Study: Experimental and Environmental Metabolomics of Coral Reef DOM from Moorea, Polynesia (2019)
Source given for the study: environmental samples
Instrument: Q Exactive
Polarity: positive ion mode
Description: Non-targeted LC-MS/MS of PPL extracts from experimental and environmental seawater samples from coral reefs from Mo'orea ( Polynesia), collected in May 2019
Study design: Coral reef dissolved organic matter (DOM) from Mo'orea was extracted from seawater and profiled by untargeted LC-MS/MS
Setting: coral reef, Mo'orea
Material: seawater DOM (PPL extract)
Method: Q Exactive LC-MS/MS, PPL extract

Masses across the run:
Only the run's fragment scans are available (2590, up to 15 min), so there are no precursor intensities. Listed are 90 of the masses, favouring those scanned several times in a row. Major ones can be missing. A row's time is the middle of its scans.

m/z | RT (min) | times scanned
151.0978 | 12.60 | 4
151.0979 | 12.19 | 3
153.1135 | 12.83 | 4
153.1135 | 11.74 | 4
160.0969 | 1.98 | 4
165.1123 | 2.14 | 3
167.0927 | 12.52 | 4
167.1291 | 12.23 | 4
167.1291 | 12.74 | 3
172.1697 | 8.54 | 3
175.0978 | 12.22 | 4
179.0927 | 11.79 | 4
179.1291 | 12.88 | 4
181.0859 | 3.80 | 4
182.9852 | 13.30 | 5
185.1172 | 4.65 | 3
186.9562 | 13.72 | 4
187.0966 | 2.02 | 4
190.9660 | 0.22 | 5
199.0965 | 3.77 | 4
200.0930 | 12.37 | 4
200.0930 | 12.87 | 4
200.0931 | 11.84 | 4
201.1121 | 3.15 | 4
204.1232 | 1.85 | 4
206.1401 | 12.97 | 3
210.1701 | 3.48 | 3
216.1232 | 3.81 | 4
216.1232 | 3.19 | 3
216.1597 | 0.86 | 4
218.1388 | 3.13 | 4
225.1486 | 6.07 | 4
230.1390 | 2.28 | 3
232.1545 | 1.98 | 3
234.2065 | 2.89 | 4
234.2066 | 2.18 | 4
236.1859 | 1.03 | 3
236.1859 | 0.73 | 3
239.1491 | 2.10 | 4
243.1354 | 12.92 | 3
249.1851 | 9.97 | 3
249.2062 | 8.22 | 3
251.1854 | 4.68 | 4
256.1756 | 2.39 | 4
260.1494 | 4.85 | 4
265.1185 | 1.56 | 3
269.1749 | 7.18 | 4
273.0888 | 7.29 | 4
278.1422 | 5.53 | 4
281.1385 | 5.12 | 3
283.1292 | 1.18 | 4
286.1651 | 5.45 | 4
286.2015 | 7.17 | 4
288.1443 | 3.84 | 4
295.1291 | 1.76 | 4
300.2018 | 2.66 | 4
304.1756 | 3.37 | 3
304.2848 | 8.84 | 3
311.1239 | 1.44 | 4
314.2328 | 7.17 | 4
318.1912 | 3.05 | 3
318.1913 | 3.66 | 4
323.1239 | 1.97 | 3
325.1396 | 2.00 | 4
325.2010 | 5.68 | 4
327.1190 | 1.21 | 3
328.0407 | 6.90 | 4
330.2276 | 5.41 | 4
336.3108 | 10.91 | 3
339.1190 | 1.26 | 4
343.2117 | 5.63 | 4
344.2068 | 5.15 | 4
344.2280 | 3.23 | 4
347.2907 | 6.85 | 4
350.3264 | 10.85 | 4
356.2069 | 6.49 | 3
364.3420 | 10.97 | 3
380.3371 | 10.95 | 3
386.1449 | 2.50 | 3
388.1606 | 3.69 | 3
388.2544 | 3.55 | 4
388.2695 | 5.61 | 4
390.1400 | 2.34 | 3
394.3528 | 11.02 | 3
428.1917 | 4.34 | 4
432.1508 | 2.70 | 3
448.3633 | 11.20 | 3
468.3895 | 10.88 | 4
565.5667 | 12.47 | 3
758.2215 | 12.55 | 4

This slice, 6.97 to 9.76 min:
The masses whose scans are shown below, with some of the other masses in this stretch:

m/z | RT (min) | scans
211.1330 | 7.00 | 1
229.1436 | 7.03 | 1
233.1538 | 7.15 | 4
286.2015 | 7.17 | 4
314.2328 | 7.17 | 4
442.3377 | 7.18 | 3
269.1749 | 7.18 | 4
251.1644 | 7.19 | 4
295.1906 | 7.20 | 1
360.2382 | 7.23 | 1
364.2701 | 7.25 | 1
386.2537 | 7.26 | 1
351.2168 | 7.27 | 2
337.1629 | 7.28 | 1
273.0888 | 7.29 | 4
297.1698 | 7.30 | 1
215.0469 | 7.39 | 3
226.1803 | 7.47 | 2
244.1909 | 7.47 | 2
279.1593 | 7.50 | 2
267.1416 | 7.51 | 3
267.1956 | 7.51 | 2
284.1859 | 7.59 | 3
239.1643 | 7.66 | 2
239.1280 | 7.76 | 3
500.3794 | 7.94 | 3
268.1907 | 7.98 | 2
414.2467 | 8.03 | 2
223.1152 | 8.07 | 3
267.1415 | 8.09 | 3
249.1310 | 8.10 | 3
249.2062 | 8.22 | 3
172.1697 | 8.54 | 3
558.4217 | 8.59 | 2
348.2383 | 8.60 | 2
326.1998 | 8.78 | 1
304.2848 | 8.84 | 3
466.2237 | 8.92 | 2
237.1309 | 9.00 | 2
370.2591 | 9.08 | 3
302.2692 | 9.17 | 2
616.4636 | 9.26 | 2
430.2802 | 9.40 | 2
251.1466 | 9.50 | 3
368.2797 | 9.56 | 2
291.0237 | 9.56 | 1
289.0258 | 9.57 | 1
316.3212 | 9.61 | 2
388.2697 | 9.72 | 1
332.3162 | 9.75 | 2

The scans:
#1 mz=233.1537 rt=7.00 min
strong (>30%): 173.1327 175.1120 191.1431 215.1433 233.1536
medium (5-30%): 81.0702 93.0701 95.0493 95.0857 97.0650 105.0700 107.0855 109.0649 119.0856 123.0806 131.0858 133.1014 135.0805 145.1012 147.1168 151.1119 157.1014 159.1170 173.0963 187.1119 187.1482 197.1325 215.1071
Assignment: The ion is C15H21O2+. Confidence 1.00.

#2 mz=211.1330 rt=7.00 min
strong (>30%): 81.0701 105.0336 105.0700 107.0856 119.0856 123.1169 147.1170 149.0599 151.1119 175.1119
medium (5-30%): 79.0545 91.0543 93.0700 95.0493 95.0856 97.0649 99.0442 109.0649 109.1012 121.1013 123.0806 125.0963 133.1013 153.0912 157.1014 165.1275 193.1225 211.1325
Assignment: Ion C12H19O3+, likely [M+H]+ of C12H18O3; structure open. Confidence 0.78.

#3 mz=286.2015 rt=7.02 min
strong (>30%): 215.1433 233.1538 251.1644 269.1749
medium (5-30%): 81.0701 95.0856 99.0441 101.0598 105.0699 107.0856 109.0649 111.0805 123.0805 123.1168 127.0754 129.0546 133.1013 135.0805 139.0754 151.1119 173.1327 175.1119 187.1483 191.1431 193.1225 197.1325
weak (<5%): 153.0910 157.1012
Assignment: Ion C15H28NO4+, likely [M+NH4]+ of C15H24O4; structure open. Confidence 0.98.

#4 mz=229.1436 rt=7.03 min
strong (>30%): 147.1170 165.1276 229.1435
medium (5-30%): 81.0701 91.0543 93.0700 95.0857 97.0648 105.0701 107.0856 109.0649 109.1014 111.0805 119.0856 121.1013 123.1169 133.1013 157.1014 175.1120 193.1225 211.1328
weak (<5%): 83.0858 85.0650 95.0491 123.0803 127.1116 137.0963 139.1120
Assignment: Tentative: FA 12:2;O2 (C12H20O4, [M+H]+). Class: fatty acid.

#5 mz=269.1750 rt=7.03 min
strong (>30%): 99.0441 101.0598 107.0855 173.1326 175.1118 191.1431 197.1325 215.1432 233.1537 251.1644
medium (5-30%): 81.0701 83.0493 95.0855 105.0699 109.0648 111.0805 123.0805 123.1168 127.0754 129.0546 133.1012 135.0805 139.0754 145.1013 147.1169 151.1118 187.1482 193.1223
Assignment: Comes out with scan 3, and together they fit one molecule, C15H24O4, as [M+NH4]+ there and [M+H]+ here. So this ion is probably C15H25O4+.

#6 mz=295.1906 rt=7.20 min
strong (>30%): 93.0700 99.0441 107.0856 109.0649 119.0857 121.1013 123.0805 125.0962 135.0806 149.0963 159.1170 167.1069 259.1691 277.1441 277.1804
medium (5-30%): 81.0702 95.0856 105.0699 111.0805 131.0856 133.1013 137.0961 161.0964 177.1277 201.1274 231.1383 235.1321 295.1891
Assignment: The ion is C17H27O4+. Confidence 1.00.

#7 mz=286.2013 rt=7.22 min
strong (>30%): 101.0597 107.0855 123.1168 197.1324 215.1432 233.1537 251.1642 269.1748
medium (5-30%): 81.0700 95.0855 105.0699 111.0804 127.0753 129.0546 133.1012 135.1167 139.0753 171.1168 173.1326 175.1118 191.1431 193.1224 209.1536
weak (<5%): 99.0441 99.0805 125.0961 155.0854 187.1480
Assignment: Ion C15H28NO4+, likely [M+NH4]+ of C15H24O4; structure open. Confidence 0.98.

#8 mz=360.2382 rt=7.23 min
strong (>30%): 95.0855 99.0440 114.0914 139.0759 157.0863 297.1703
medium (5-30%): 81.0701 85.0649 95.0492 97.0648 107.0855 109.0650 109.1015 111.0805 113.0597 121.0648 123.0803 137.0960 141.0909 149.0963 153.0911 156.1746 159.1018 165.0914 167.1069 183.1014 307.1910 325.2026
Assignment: The ion is C18H34NO6+. Confidence 1.00.

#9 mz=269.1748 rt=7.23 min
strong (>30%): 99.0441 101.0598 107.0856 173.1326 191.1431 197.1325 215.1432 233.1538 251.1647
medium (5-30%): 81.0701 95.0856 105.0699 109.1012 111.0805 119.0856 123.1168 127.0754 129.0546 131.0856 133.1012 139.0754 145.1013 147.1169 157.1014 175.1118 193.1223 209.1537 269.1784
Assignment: This mass peaks at the same time as that of scan 3, and together they fit one molecule, C15H24O4, as [M+NH4]+ there and [M+H]+ here. The ion is then C15H25O4+.

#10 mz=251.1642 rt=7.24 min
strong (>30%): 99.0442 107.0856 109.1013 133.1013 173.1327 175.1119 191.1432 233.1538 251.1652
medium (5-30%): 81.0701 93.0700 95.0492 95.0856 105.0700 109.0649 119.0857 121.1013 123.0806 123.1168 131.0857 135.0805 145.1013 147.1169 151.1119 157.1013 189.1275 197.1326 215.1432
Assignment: The ion is C15H23O3+. Confidence 1.00.

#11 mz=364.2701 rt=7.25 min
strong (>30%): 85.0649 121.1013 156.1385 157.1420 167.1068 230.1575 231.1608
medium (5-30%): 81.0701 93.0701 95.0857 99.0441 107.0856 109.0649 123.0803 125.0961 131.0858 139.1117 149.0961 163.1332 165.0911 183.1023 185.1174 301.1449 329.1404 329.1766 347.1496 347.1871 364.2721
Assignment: The ion is C18H38NO6+. Confidence 0.99.

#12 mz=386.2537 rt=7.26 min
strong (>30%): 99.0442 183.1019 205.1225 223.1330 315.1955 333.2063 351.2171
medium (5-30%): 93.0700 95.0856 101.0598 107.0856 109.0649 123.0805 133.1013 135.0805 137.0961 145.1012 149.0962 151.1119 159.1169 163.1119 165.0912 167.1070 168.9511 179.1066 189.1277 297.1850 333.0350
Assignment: Ion C20H36NO6+, likely [M+NH4]+ of C20H32O6; structure open. Confidence 0.99.

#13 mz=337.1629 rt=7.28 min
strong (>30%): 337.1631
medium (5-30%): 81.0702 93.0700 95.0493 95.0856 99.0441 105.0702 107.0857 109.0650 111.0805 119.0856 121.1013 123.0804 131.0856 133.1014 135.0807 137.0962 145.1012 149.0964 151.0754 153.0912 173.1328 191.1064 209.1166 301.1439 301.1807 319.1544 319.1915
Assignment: Tentative composition C16H26NaO6+. This ion alone may not settle the call. Confidence 0.84.

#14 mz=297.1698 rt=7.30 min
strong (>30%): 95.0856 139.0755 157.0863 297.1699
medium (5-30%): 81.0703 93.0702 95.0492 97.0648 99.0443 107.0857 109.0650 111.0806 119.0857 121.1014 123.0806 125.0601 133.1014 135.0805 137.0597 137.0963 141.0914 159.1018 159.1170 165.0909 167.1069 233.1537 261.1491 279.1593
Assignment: The ion is C16H25O5+. Confidence 1.00.

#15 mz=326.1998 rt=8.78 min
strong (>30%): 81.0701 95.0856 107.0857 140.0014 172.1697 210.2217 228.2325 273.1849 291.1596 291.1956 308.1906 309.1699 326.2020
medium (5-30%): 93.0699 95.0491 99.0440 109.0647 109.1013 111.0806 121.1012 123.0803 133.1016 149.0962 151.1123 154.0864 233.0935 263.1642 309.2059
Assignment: Small ions: 172.1697 C10H22NO+, 109.1013 C8H13+, 107.0857 C8H11+, 95.0856 C7H11+, 81.0701 C6H9+. No formula scored well. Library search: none.

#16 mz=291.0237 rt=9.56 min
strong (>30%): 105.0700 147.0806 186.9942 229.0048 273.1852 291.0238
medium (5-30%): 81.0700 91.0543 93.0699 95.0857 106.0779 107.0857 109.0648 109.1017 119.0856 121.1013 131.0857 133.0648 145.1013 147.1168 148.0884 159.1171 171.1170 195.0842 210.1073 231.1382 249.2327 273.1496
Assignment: Small ions: 81.0700 C6H9+. Tentative formulas, best first: C15H12ClO2S+ 0.42. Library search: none.

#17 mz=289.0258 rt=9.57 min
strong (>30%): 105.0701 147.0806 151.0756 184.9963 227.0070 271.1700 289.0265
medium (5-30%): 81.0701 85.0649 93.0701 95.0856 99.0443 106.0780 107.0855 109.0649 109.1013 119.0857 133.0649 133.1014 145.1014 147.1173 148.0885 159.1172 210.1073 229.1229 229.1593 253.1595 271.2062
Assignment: Small ions: 85.0649 C5H9O+, 81.0701 C6H9+. No formula scored well. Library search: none.

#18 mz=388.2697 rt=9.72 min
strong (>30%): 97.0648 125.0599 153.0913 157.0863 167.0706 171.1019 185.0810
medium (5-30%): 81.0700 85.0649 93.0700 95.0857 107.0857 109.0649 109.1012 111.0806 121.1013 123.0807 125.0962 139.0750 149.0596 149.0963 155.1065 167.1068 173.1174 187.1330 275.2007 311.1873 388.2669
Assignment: Ion C20H38NO6+, likely [M+NH4]+ of C20H34O6; structure open. Confidence 0.83.

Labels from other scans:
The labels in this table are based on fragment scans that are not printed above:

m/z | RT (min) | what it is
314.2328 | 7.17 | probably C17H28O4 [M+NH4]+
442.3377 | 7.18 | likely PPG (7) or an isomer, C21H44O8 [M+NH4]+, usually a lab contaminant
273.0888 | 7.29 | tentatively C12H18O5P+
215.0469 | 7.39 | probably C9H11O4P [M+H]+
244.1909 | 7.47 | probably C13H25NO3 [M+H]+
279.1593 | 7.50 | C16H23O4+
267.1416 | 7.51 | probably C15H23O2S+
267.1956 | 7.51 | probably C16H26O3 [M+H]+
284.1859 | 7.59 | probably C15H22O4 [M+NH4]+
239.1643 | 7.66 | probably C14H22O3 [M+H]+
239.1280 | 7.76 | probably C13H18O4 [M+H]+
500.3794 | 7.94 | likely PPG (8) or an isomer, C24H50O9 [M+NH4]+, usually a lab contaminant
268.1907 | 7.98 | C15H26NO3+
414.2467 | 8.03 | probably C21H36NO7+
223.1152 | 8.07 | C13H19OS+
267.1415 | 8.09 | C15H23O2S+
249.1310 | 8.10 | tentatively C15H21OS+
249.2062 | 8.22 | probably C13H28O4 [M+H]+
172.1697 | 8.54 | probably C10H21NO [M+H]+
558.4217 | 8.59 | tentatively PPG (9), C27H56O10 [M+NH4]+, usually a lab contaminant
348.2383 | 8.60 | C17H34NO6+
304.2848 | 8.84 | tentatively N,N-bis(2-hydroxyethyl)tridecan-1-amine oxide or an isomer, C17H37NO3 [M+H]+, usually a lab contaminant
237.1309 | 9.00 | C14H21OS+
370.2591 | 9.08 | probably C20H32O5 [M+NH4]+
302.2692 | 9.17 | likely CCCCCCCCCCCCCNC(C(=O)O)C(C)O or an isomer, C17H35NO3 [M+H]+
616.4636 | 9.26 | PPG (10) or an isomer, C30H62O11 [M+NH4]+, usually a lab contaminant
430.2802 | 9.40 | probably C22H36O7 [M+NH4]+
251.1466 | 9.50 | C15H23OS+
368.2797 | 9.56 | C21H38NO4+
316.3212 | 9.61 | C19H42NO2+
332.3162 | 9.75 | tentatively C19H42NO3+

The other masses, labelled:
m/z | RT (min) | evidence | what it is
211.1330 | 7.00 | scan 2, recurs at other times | probably C12H18O3 [M+H]+ (perhaps background, or a peak's tail)
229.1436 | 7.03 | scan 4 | tentatively FA 12:2;O2 or an isomer, C12H20O4 [M+H]+
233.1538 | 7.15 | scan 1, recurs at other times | C15H21O2+ (perhaps background, or a peak's tail)
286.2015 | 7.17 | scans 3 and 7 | probably C15H24O4 [M+NH4]+
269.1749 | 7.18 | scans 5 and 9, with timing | probably [M+H]+ of the molecule that gives 286.2015 (C15H24O4)
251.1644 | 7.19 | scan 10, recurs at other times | C15H23O3+ (perhaps background, or a peak's tail)
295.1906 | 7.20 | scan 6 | C17H27O4+
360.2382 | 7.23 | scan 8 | C18H34NO6+
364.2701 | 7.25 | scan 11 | C18H38NO6+
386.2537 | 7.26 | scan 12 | probably C20H32O6 [M+NH4]+
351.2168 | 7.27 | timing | probably [M+H-H2O]+ of the molecule that gives 386.2537 (C20H32O6)
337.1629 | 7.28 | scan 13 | tentatively C16H26NaO6+
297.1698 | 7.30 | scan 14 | C16H25O5+
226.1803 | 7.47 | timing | probably [M+H-H2O]+ of the molecule that gives 244.1909 (C13H25NO3)
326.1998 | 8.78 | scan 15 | not assigned
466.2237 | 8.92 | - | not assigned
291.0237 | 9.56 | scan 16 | not assigned
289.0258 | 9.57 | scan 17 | not assigned
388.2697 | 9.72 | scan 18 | probably C20H34O6 [M+NH4]+

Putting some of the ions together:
- At 7.17 min, 2 masses probably come from one molecule, C15H24O4: 286.2015 [M+NH4]+ and 269.1749 [M+H]+.
- At 7.26 min, 2 masses probably come from one molecule, C20H32O6: 386.2537 [M+NH4]+ and 351.2168 [M+H-H2O]+.
- At 7.47 min, 2 masses probably come from one molecule, C13H25NO3: 244.1909 [M+H]+ and 226.1803 [M+H-H2O]+.